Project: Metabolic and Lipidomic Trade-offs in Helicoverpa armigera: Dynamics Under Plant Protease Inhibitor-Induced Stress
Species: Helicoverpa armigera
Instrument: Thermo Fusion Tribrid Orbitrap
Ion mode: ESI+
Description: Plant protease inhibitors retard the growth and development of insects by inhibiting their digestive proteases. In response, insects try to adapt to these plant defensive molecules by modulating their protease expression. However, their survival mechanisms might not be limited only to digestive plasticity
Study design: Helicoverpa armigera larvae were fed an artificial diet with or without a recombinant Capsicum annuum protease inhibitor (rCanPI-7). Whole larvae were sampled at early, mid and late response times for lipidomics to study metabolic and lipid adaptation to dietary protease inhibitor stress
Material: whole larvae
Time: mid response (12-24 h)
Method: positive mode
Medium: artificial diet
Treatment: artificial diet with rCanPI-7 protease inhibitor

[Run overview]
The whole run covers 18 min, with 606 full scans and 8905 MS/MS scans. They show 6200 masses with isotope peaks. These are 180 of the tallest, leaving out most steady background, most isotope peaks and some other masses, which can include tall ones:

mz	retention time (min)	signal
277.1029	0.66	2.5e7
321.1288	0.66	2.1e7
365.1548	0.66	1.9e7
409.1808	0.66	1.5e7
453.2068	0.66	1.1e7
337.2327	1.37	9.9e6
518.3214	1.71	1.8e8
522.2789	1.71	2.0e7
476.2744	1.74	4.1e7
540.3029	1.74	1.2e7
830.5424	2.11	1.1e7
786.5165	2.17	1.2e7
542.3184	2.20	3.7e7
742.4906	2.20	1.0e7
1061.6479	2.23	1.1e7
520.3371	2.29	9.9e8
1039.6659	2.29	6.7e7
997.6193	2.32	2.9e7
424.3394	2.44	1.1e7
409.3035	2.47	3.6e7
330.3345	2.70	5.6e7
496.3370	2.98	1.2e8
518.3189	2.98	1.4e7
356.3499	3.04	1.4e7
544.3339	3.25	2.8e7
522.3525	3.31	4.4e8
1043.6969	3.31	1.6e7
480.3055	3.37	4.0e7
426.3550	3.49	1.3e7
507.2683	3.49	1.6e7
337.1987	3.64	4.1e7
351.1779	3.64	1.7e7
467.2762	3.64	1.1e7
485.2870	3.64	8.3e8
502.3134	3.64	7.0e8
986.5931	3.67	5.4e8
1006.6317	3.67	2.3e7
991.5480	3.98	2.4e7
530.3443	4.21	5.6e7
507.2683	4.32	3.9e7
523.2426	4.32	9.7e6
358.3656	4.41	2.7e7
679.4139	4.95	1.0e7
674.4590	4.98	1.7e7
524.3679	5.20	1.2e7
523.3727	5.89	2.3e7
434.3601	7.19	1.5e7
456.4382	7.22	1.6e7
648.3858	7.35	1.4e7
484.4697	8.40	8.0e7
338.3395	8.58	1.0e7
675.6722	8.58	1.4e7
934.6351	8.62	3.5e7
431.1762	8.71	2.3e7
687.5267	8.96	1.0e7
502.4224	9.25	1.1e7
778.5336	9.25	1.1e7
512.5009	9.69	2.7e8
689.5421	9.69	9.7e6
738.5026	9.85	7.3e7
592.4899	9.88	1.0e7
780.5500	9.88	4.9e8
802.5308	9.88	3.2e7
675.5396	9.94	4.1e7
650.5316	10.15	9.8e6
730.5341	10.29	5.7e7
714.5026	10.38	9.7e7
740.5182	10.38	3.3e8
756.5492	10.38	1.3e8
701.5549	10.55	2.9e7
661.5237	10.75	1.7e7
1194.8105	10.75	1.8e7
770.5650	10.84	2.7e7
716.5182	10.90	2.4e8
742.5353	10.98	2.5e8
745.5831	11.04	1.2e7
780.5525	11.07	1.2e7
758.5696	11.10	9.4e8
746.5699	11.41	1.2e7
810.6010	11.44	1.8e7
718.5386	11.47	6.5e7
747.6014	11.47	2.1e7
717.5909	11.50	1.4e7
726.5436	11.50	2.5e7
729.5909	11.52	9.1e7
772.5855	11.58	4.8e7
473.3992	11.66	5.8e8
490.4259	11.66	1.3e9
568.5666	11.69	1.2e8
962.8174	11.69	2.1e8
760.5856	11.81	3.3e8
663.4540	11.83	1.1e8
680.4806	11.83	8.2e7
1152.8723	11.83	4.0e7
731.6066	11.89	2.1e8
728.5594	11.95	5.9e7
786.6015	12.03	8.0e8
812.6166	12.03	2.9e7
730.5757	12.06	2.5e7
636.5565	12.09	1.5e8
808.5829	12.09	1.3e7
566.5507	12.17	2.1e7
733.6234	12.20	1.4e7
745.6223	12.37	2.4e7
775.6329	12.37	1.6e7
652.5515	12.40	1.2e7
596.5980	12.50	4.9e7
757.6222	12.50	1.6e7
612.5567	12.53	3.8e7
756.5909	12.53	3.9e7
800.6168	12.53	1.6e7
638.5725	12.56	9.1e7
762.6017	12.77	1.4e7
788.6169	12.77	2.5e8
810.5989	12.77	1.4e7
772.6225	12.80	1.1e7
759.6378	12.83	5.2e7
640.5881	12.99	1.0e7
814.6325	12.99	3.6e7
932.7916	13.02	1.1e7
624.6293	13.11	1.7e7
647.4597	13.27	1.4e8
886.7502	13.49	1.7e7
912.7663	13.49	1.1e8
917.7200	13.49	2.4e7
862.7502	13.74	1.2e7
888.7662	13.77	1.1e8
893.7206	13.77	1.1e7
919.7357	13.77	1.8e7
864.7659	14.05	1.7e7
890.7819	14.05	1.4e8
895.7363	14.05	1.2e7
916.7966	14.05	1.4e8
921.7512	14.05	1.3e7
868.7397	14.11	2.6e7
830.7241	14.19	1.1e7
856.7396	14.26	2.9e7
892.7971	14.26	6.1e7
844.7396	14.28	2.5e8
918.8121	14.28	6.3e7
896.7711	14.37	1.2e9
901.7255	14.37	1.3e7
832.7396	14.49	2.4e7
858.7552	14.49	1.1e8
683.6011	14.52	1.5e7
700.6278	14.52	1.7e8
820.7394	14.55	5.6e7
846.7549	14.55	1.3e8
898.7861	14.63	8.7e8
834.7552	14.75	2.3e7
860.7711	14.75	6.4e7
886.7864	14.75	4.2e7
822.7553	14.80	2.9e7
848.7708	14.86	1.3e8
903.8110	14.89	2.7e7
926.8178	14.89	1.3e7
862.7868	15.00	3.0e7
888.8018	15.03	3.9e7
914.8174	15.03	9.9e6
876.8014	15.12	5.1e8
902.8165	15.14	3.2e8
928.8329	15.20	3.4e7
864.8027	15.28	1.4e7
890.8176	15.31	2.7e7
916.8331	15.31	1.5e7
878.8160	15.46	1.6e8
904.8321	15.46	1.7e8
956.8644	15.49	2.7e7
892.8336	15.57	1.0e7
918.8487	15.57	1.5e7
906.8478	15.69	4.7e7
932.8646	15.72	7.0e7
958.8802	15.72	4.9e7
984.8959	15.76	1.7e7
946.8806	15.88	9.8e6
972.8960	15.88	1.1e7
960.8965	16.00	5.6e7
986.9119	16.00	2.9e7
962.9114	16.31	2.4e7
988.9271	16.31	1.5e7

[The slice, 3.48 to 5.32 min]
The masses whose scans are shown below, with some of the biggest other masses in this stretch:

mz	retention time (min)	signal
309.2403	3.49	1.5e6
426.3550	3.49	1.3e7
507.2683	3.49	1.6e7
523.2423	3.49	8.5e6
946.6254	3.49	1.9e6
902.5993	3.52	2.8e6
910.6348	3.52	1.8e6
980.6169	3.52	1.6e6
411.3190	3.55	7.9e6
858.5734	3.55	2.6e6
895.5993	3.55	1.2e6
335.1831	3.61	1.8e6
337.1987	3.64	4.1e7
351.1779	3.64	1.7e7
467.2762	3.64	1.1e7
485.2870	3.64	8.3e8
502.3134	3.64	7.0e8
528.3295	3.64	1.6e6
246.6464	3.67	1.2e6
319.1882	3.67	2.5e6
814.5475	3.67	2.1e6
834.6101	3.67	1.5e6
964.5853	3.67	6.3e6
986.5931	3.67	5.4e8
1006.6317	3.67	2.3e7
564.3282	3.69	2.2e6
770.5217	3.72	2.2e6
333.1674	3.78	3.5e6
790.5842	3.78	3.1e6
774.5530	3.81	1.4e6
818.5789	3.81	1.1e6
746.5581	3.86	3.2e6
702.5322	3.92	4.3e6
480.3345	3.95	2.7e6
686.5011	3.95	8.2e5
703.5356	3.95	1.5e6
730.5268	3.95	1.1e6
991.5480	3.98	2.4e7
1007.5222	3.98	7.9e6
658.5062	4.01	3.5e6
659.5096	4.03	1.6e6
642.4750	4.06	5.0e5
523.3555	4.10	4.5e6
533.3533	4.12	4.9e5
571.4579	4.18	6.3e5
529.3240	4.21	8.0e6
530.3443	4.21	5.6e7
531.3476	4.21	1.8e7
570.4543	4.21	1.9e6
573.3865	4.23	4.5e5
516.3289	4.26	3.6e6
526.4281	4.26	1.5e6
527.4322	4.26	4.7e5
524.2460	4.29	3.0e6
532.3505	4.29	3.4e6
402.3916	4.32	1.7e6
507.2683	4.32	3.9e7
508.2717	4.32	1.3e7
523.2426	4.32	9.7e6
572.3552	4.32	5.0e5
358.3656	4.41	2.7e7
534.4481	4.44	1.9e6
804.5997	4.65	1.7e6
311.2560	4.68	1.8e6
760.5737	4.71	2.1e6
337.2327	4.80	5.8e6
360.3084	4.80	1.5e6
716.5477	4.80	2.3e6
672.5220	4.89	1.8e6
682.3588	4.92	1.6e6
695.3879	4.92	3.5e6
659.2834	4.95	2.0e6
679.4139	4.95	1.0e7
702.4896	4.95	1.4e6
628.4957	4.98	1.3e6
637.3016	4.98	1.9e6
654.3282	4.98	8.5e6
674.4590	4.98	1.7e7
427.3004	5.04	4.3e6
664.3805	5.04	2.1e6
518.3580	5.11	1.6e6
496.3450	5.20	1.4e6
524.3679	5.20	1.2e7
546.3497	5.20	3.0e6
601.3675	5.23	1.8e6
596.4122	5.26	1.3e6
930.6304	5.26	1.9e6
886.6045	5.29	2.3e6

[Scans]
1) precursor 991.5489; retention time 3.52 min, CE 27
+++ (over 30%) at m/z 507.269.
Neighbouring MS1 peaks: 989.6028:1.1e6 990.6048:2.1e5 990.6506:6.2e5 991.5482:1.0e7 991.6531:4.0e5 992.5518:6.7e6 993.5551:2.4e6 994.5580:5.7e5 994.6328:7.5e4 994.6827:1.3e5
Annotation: [2M+Na]+ of C29H40O6; best candidate, uncertain: CCCc1ccc(C2OC(C(O)CO)C3OC(c4ccc(CCC)cc4)OC(CCC)C3O2)cc1. Another ion of the same compound would help confirm this.

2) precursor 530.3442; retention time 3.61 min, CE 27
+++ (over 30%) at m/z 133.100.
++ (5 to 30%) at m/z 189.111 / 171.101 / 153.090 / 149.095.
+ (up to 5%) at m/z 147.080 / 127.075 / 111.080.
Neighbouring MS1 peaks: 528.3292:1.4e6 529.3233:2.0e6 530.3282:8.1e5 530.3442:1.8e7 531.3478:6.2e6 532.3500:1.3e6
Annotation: C31H48NO6+; most likely C31H44O6 as [M+NH4]+. No structure assigned. Likely class: Benzene and substituted derivatives.
Peak assignments: 111.080 C7H11O+; 133.100 C10H13+; 149.095 C10H13O+; 153.090 C9H13O2+; 171.101 C9H15O3+; 189.111 C9H17O4+

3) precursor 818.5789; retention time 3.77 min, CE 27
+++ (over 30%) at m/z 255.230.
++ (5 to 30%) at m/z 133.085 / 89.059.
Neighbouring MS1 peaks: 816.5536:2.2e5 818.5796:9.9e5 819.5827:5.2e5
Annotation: Likely CCCCCCCCCCCCCC(=O)OCCOCCOCCOCCOCCOCCOCCOCCOCCOCCOCCOCCOCCO or a close isomer (C40H80O15, [M+NH4]+). Likely class: Fatty Acyls.
Peak assignments: 89.059 C4H9O2+; 133.085 C6H13O3+; 255.230 C16H31O2+

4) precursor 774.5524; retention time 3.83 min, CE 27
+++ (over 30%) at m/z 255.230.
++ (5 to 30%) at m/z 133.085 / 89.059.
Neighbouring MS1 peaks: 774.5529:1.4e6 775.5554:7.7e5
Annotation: Likely CCCCCCCCCCCCCC(=O)OCCOCCOCCOCCOCCOCCOCCOCCOCCOCCOCCOCCO or a close isomer (C38H76O14, [M+NH4]+).
Peak assignments: 89.059 C4H9O2+; 133.085 C6H13O3+; 255.230 C16H31O2+

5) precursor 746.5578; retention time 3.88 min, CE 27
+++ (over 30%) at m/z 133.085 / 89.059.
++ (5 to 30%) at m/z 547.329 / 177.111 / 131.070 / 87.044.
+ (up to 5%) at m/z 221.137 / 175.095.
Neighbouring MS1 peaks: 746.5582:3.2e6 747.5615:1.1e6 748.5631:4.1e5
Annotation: Ion formula probably C37H80NO13+. Likely class: Organooxygen compounds.
Peak assignments: 87.044 C4H7O2+; 89.059 C4H9O2+; 131.070 C6H11O3+; 133.085 C6H13O3+; 175.095 C8H15O4+; 177.111 C8H17O4+; 221.137 C10H21O5+; 547.329 C24H51O13+ loss of C13H29N
Chance of each structure for C37H76O13 [M+NH4]+: CCCCCCCCCCCCCOCCOCCOCCOCCOCCOCCOCCOCCOCCOCCOCCOCCO, p=0.16; CCCCCCCCCCCC(C)OCCOCCOCCOCCOCCOCCOCCOCCOCCOCCOCCOCCO (in silico), p=0.06; none of these, p=0.78

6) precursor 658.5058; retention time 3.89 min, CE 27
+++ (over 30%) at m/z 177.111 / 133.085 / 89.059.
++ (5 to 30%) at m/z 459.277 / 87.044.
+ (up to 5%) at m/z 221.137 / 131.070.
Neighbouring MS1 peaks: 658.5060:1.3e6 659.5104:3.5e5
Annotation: C33H72NO11+; most likely C33H68O11 as [M+NH4]+. No structure assigned. Likely class: Organooxygen compounds.
Peak assignments: 87.044 C4H7O2+; 89.059 C4H9O2+; 133.085 C6H13O3+; 177.111 C8H17O4+; 221.137 C10H21O5+; 459.277 C20H43O11+ loss of C13H29N
Chance of each structure for C33H68O11 [M+NH4]+: CCCCCCCCCCCC(C)OCCOCCOCCOCCOCCOCCOCCOCCOCCOCCO, p=0.18; C13-Alcohol-10-ethoxylate, CCCCCCCCCCCCCOCCOCCOCCOCCOCCOCCOCCOCCOCCOCCO, p=0.11; none of these, p=0.71

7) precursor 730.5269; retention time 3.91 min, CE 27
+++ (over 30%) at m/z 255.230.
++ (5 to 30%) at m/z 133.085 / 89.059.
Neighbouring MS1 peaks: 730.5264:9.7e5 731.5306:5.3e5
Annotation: Likely CCCCCCCCCCCCCC(=O)OCCOCCOCCOCCOCCOCCOCCOCCOCCOCCOCCO or a close isomer (C36H72O13, [M+NH4]+). Likely class: Fatty Acyls.
Peak assignments: 89.059 C4H9O2+; 133.085 C6H13O3+; 255.230 C16H31O2+

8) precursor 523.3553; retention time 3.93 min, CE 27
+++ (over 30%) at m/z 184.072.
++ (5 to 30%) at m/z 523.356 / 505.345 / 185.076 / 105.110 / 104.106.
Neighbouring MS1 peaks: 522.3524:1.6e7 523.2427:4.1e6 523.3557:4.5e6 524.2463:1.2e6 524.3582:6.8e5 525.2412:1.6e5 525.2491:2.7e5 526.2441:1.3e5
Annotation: The ion is C26H53NO7P+. Likely class: Glycerophospholipids. The selected precursor is its M+1 isotope peak.

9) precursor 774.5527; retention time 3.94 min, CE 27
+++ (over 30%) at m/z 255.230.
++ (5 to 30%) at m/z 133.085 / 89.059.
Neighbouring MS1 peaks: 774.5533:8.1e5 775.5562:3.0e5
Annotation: Likely CCCCCCCCCCCCCC(=O)OCCOCCOCCOCCOCCOCCOCCOCCOCCOCCOCCOCCO or a close isomer (C38H76O14, [M+NH4]+).
Peak assignments: 89.059 C4H9O2+; 133.085 C6H13O3+; 255.230 C16H31O2+

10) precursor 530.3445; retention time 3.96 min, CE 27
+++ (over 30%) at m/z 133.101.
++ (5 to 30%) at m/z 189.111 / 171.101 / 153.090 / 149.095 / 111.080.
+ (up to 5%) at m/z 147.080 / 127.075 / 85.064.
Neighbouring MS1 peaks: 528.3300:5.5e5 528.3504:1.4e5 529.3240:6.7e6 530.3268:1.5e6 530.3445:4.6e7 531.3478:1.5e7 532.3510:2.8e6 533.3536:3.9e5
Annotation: C31H48NO6+; most likely C31H44O6 as [M+NH4]+. No structure assigned. Likely class: Benzene and substituted derivatives.
Peak assignments: 111.080 C7H11O+; 133.101 C10H13+; 149.095 C10H13O+; 153.090 C9H13O2+; 171.101 C9H15O3+; 189.111 C9H17O4+

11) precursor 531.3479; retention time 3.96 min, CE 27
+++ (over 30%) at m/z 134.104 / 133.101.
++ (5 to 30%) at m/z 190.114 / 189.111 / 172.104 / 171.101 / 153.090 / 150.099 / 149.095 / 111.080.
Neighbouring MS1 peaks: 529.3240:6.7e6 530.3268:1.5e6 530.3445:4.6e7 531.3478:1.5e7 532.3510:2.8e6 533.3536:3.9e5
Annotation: C31H48NO6+; most likely C31H44O6 as [M+NH4]+. No structure assigned. Likely class: Benzene and substituted derivatives. The selected precursor is its M+1 isotope peak.

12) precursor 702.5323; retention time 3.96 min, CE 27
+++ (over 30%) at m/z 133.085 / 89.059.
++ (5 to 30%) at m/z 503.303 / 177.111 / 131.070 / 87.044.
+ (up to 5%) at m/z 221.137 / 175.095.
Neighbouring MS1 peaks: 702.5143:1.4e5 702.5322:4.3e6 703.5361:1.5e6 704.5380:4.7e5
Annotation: Ion formula probably C35H76NO12+.
Peak assignments: 87.044 C4H7O2+; 89.059 C4H9O2+; 131.070 C6H11O3+; 133.085 C6H13O3+; 177.111 C8H17O4+; 221.137 C10H21O5+; 503.303 C22H47O12+ loss of C13H29N
Chance of each structure for C35H72O12 [M+NH4]+: CCCCCCCCCCCCCOCCOCCOCCOCCOCCOCCOCCOCCOCCOCCOCCO, p=0.35; none of these, p=0.65

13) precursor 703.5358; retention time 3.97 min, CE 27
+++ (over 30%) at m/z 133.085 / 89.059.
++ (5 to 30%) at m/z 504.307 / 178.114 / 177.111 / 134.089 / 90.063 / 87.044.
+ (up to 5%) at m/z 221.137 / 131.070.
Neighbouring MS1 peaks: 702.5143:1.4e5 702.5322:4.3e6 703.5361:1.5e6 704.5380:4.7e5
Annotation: Ion formula probably C34H75N2O12+. Another ion of the same compound would help confirm this.
Peak assignments: 87.044 C4H7O2+; 89.059 C4H9O2+; 131.070 C6H11O3+; 133.085 C6H13O3+; 177.111 C8H17O4+; 221.137 C10H21O5+

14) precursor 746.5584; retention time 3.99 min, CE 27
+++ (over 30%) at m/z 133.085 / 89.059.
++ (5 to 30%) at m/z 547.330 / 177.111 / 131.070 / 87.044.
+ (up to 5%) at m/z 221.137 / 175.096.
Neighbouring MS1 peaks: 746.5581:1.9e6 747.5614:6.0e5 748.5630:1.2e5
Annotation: Ion formula probably C37H80NO13+. Likely class: Organooxygen compounds.
Peak assignments: 87.044 C4H7O2+; 89.059 C4H9O2+; 131.070 C6H11O3+; 133.085 C6H13O3+; 177.111 C8H17O4+; 221.137 C10H21O5+; 547.330 C24H51O13+ loss of C13H29N
Chance of each structure for C37H76O13 [M+NH4]+: CCCCCCCCCCCCCOCCOCCOCCOCCOCCOCCOCCOCCOCCOCCOCCOCCO, p=0.16; CCCCCCCCCCCC(C)OCCOCCOCCOCCOCCOCCOCCOCCOCCOCCOCCOCCO (in silico), p=0.06; none of these, p=0.78

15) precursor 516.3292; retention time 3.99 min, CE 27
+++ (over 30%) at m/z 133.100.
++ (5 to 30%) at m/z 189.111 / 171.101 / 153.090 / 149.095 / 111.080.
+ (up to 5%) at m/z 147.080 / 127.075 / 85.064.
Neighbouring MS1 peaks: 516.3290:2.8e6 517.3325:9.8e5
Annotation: Fragments with one fitting formula: 133.100 C10H13+. Candidate ion formulas, none certain: C30H46NO6+, score 0.24. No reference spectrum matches.

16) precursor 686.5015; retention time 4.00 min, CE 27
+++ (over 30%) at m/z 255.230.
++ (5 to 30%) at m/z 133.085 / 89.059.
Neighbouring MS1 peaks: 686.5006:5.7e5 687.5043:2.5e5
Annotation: Tentatively CCCCCCCCCCCCCC(=O)OCCOCCOCCOCCOCCOCCOCCOCCOCCOCCO or a related isomer (C34H68O12, [M+NH4]+). Likely class: Fatty Acyls.
Peak assignments: 89.059 C4H9O2+; 133.085 C6H13O3+; 255.230 C16H31O2+

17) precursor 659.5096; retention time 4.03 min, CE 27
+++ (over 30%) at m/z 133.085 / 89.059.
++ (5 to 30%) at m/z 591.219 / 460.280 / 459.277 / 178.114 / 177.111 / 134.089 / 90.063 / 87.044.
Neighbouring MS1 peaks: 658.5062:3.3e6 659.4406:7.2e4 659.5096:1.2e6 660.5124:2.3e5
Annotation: C33H72NO11+; most likely C33H68O11 as [M+NH4]+. No structure assigned. Likely class: Organooxygen compounds. The selected precursor is its M+1 isotope peak.

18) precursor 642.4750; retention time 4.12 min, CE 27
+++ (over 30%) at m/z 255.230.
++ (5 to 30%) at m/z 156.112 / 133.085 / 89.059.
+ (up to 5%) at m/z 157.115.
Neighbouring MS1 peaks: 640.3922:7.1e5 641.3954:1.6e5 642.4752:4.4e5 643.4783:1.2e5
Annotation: Likely CCCCCCCCCCCCCC(=O)OCCOCCOCCOCCOCCOCCOCCOCCOCCO or a close isomer (C32H64O11, [M+NH4]+). Likely class: Fatty Acyls.
Peak assignments: 89.059 C4H9O2+; 133.085 C6H13O3+; 255.230 C16H31O2+

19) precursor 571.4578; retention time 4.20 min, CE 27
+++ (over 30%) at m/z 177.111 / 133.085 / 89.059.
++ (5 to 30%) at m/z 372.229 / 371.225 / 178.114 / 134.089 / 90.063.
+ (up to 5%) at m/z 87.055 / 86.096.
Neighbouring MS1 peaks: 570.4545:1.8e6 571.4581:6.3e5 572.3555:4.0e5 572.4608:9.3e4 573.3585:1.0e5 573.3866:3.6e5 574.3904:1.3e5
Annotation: C29H64NO9+; most likely C29H60O9 as [M+NH4]+. No structure assigned. The selected precursor is its M+1 isotope peak.

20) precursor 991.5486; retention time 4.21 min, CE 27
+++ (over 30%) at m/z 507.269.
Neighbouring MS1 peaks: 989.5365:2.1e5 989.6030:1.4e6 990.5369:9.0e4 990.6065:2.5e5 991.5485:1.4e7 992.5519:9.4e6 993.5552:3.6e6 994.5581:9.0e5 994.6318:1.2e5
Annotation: Tentatively CCCc1ccc(C2OC(C(O)CO)C3OC(c4ccc(CCC)cc4)OC(CCC)C3O2)cc1 or a related isomer (C29H40O6, [2M+Na]+). Another ion of the same compound would help confirm this.

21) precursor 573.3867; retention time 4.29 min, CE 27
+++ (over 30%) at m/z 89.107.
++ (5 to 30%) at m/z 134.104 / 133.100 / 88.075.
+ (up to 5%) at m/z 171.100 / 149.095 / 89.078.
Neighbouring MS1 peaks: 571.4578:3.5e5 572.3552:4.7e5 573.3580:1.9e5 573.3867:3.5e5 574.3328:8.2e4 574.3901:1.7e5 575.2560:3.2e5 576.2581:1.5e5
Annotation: Fragments with one fitting formula: 133.100 C10H13+, 89.107 C4H13N2+, 88.075 C4H10NO+. No formula scored well. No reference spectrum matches.

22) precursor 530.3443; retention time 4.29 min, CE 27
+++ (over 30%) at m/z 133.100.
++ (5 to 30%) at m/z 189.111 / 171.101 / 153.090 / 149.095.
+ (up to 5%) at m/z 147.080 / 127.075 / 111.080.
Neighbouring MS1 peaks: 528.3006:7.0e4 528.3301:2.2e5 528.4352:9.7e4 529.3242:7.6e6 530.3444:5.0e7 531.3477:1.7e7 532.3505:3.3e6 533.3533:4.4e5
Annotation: C31H48NO6+; most likely C31H44O6 as [M+NH4]+. No structure assigned. Likely class: Benzene and substituted derivatives.
Peak assignments: 111.080 C7H11O+; 133.100 C10H13+; 149.095 C10H13O+; 153.090 C9H13O2+; 171.101 C9H15O3+; 189.111 C9H17O4+

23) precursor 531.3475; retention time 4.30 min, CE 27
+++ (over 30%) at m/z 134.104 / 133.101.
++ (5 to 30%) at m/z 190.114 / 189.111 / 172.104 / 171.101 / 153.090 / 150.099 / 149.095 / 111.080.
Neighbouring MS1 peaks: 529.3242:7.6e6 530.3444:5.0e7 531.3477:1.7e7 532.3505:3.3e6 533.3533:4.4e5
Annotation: Ion formula probably C31H48NO6+. The selected precursor is its M+1 isotope peak.

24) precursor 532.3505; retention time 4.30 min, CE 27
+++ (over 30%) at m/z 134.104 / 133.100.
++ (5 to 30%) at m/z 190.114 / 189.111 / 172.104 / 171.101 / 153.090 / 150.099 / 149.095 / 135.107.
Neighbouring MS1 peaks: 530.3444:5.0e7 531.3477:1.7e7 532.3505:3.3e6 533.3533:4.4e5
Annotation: Ion formula probably C31H48NO6+. The selected precursor is its M+2 isotope peak.

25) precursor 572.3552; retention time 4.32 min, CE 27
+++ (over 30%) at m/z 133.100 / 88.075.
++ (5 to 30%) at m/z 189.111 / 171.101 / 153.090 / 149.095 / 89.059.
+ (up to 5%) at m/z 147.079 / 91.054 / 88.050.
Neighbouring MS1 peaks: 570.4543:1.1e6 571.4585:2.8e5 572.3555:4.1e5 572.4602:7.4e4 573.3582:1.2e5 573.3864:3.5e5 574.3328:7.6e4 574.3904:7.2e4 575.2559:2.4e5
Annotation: Fragments with one fitting formula: 133.100 C10H13+, 89.059 C4H9O2+, 88.075 C4H10NO+. Candidate ion formulas, none certain: C33H50NO7+, score 0.10. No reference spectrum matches.

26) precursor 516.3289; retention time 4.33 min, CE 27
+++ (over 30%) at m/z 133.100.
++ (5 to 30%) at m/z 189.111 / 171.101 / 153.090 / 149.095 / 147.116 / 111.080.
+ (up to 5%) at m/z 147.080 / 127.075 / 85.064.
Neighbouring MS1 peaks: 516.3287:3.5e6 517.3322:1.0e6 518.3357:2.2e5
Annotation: Fragments with one fitting formula: 147.116 C11H15+, 133.100 C10H13+. Candidate ion formulas, none certain: C30H46NO6+, score 0.19; C23H51NO9P+, score 0.15. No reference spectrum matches.

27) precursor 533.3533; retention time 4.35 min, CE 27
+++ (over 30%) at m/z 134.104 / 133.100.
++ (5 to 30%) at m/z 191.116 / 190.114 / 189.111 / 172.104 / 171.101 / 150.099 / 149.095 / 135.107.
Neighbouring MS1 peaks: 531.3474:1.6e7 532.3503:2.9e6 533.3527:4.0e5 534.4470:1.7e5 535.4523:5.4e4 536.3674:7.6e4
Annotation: Fragments with one fitting formula: 133.100 C10H13+. No formula scored well. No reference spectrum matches.

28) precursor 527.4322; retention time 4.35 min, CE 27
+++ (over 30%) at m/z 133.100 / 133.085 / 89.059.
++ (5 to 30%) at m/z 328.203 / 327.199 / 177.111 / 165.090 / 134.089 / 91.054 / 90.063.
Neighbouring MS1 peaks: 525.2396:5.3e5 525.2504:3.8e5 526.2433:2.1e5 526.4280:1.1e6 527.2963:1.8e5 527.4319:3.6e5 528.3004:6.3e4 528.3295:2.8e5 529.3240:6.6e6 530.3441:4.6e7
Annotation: C27H60NO8+; most likely C27H56O8 as [M+NH4]+. No structure assigned. The selected precursor is its M+1 isotope peak.

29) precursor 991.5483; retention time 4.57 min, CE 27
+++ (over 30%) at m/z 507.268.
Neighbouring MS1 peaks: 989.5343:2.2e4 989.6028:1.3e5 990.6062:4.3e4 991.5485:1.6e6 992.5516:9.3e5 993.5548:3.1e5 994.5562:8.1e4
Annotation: [2M+Na]+ of C29H40O6; best candidate, uncertain: CCCc1ccc(C2OC(C(O)CO)C3OC(c4ccc(CCC)cc4)OC(CCC)C3O2)cc1. Another ion of the same compound would help confirm this.

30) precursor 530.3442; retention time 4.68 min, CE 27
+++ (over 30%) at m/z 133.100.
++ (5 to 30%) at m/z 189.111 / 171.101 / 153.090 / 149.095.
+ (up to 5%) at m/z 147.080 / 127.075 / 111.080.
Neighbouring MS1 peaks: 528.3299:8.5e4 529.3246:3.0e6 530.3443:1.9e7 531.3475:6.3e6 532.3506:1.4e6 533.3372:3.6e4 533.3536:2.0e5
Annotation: C31H48NO6+; most likely C31H44O6 as [M+NH4]+. No structure assigned. Likely class: Benzene and substituted derivatives.
Peak assignments: 111.080 C7H11O+; 133.100 C10H13+; 149.095 C10H13O+; 153.090 C9H13O2+; 171.101 C9H15O3+; 189.111 C9H17O4+

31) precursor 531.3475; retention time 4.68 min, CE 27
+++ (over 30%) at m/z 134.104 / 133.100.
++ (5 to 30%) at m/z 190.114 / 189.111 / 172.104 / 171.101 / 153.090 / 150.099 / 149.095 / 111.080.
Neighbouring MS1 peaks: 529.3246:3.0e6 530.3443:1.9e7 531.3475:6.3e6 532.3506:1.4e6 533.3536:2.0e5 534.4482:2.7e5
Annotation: C31H48NO6+; most likely C31H44O6 as [M+NH4]+. No structure assigned. Likely class: Benzene and substituted derivatives. The selected precursor is its M+1 isotope peak.

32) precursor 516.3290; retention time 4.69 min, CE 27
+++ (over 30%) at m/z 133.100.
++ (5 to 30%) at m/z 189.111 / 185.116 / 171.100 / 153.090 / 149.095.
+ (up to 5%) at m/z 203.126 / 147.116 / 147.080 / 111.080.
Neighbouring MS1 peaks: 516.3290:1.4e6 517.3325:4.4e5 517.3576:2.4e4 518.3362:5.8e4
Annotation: Fragments with one fitting formula: 133.100 C10H13+. Candidate ion formulas, none certain: C30H46NO6+, score 0.21; C23H51NO9P+, score 0.12. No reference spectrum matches.

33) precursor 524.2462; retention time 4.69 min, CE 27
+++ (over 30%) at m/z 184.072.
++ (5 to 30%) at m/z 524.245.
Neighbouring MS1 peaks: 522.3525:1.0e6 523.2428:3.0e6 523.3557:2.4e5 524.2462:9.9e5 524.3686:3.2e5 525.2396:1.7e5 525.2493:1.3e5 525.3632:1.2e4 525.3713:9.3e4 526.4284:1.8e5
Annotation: Candidate ion formulas, none certain: C24H39NNaO10+, score 0.30. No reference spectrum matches.

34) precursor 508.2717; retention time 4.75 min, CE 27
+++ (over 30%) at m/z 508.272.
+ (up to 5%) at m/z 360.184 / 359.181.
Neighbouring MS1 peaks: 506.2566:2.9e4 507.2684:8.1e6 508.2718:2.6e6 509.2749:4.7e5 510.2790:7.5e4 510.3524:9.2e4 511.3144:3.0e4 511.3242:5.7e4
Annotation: Tentatively CCCc1ccc(C2OC(C(O)CO)C3OC(c4ccc(CCC)cc4)OC(CCC)C3O2)cc1 or a related isomer (C29H40O6, [M+Na]+). The selected precursor is its M+1 isotope peak.

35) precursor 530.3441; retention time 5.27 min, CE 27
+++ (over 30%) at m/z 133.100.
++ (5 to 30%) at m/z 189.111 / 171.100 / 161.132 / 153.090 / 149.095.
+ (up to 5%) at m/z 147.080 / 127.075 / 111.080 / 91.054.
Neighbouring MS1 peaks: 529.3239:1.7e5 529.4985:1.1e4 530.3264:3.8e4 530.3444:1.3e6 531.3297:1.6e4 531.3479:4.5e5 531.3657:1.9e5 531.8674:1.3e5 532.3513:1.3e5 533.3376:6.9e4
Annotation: C31H48NO6+; most likely C31H44O6 as [M+NH4]+. No structure assigned. Likely class: Benzene and substituted derivatives.
Peak assignments: 111.080 C7H11O+; 133.100 C10H13+; 147.080 C10H11O+; 149.095 C10H13O+; 153.090 C9H13O2+; 161.132 C12H17+; 171.100 C9H15O3+; 189.111 C9H17O4+

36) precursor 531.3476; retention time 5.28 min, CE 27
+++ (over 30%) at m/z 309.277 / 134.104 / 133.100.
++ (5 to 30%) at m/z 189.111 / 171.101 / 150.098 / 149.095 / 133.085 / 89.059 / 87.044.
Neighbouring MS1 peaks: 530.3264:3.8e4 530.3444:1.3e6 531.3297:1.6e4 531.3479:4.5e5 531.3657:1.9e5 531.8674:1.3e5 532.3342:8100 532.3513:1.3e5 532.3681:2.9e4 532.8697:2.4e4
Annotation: C31H48NO6+; most likely C31H44O6 as [M+NH4]+. No structure assigned. Likely class: Benzene and substituted derivatives. The selected precursor is its M+1 isotope peak.

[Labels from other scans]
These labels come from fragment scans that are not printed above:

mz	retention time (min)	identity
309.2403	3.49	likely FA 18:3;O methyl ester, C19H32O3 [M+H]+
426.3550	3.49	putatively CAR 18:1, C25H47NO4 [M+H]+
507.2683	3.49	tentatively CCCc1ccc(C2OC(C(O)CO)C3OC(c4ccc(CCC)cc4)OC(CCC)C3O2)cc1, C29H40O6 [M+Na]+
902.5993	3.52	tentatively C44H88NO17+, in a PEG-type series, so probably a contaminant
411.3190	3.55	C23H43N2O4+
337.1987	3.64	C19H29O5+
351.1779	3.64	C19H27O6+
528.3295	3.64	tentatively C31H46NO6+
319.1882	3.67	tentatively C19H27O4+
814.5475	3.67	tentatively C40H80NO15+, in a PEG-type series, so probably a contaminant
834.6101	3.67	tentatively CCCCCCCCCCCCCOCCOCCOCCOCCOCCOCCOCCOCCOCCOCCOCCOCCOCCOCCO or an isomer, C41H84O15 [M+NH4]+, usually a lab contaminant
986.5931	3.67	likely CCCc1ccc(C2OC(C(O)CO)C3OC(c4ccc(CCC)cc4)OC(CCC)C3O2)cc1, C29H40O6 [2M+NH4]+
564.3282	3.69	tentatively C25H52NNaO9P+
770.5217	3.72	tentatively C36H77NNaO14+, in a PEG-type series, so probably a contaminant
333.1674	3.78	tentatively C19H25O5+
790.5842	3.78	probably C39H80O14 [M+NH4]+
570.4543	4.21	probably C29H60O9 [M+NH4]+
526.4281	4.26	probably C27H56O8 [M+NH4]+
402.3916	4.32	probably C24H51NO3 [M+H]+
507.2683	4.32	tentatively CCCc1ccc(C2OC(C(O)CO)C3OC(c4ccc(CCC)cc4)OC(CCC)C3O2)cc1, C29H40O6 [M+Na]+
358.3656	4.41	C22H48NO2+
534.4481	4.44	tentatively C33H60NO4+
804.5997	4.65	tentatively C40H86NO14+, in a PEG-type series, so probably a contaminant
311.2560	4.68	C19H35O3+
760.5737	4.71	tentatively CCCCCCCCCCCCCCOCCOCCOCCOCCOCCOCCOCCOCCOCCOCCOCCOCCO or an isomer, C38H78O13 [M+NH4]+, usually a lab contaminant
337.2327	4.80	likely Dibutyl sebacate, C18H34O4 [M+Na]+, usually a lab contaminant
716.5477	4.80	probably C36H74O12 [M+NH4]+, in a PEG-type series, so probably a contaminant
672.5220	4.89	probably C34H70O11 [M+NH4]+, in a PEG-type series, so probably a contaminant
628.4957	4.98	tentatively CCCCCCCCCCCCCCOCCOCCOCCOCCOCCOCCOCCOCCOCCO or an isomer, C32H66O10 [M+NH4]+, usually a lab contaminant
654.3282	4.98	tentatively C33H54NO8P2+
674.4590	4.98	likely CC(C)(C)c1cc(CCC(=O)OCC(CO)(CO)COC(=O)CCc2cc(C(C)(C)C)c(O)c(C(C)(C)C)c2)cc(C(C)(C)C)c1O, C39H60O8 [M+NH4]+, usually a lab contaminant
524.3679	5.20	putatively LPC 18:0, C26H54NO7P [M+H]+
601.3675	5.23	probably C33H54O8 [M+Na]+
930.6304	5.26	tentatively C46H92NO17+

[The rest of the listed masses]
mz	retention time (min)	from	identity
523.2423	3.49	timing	probably [M+K]+ of the molecule that gives 507.2683 (C29H40O6)
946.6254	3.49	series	probably an ethoxylated polymer, one of a series with steps of C2H4O
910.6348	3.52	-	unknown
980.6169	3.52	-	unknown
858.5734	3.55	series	probably an ethoxylated polymer, one of a series with steps of C2H4O
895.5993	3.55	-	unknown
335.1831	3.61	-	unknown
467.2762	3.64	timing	probably [M+H-H2O]+ of the molecule that gives 986.5931 (C29H40O6)
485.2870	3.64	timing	probably [M+H]+ of the molecule that gives 986.5931 (C29H40O6)
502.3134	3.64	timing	probably [M+NH4]+ of the molecule that gives 986.5931 (C29H40O6)
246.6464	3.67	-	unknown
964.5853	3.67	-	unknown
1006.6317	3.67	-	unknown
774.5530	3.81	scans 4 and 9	likely CCCCCCCCCCCCCC(=O)OCCOCCOCCOCCOCCOCCOCCOCCOCCOCCOCCOCCO or an isomer, C38H76O14 [M+NH4]+, usually a lab contaminant
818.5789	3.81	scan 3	likely CCCCCCCCCCCCCC(=O)OCCOCCOCCOCCOCCOCCOCCOCCOCCOCCOCCOCCOCCO or an isomer, C40H80O15 [M+NH4]+, usually a lab contaminant
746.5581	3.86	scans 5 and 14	tentatively C37H80NO13+
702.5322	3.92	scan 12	tentatively C35H76NO12+
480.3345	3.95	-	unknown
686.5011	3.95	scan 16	tentatively CCCCCCCCCCCCCC(=O)OCCOCCOCCOCCOCCOCCOCCOCCOCCOCCO or an isomer, C34H68O12 [M+NH4]+, usually a lab contaminant
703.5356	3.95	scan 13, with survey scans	probably an isotope peak of 702.5322, and not the ion that its scan alone suggests
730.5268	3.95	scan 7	likely CCCCCCCCCCCCCC(=O)OCCOCCOCCOCCOCCOCCOCCOCCOCCOCCOCCO or an isomer, C36H72O13 [M+NH4]+, usually a lab contaminant
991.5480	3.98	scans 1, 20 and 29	tentatively CCCc1ccc(C2OC(C(O)CO)C3OC(c4ccc(CCC)cc4)OC(CCC)C3O2)cc1, C29H40O6 [2M+Na]+
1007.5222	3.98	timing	probably [2M+K]+ of the molecule that gives 991.5480 (C29H40O6)
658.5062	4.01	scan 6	probably C33H68O11 [M+NH4]+
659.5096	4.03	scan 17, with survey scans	probably an isotope peak of 658.5062
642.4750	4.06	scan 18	likely CCCCCCCCCCCCCC(=O)OCCOCCOCCOCCOCCOCCOCCOCCOCCO or an isomer, C32H64O11 [M+NH4]+, usually a lab contaminant
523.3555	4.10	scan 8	perhaps an isotope peak of C26H53NO7P+
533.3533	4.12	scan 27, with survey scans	probably an isotope peak of 530.3443
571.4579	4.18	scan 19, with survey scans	probably an isotope peak of 570.4543
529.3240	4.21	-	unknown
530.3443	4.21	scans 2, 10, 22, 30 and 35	probably C31H44O6 [M+NH4]+
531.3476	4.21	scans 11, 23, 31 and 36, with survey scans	probably an isotope peak of 530.3443
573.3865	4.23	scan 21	unknown
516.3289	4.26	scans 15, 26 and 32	unknown
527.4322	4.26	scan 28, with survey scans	probably an isotope peak of 526.4281
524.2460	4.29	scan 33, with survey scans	probably an isotope peak of 523.2426
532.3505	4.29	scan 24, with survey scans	probably an isotope peak of 530.3443
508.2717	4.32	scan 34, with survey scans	probably an isotope peak of 507.2683
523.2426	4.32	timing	probably [M+K]+ of the molecule that gives 507.2683 (C29H40O6)
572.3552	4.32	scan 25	unknown
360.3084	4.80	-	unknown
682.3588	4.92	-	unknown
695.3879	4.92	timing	probably [M+K]+ of the molecule that gives 674.4590 (C39H60O8), usually a lab contaminant
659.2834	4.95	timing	probably [M+Na]+ of the molecule that gives 654.3282 (tentatively C33H50O8P2)
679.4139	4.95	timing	probably [M+Na]+ of the molecule that gives 674.4590 (C39H60O8), usually a lab contaminant
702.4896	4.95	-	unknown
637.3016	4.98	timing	probably [M+H]+ of the molecule that gives 654.3282 (tentatively C33H50O8P2)
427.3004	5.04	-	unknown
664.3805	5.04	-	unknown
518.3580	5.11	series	probably an ethoxylated polymer, one of a series with steps of C2H4O
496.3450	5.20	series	probably an ethoxylated polymer, one of a series with steps of C2H4O
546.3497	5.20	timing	probably [M+Na]+ of the molecule that gives 524.3679 (putatively LPC 18:0)
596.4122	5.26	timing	probably [M+NH4]+ of the molecule that gives 601.3675 (C33H54O8)
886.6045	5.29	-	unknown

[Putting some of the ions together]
- At 3.49 min, 2 masses probably come from one molecule, tentatively CCCc1ccc(C2OC(C(O)CO)C3OC(c4ccc(CCC)cc4)OC(CCC)C3O2)cc1 (C29H40O6): 507.2683 [M+Na]+ and 523.2423 [M+K]+.
- At 3.67 min, 4 masses probably come from one molecule, likely CCCc1ccc(C2OC(C(O)CO)C3OC(c4ccc(CCC)cc4)OC(CCC)C3O2)cc1 (C29H40O6): 986.5931 [2M+NH4]+, 485.2870 [M+H]+, 502.3134 [M+NH4]+ and 467.2762 [M+H-H2O]+.
- At 3.98 min, 2 masses probably come from one molecule, tentatively CCCc1ccc(C2OC(C(O)CO)C3OC(c4ccc(CCC)cc4)OC(CCC)C3O2)cc1 (C29H40O6): 991.5480 [2M+Na]+ and 1007.5222 [2M+K]+.
- At 4.32 min, 2 masses probably come from one molecule, tentatively CCCc1ccc(C2OC(C(O)CO)C3OC(c4ccc(CCC)cc4)OC(CCC)C3O2)cc1 (C29H40O6): 507.2683 [M+Na]+ and 523.2426 [M+K]+.
- At 4.98 min, 3 masses probably come from one molecule, likely CC(C)(C)c1cc(CCC(=O)OCC(CO)(CO)COC(=O)CCc2cc(C(C)(C)C)c(O)c(C(C)(C)C)c2)cc(C(C)(C)C)c1O (C39H60O8), usually a lab contaminant: 674.4590 [M+NH4]+, 679.4139 [M+Na]+ and 695.3879 [M+K]+.
- At 4.98 min, 3 masses probably come from one molecule, C33H50O8P2: 654.3282 [M+NH4]+, 637.3016 [M+H]+ and 659.2834 [M+Na]+.
- At 5.20 min, 2 masses probably come from one molecule, putatively LPC 18:0 (C26H54NO7P): 524.3679 [M+H]+ and 546.3497 [M+Na]+.
- At 5.23 min, 2 masses probably come from one molecule, C33H54O8: 601.3675 [M+Na]+ and 596.4122 [M+NH4]+.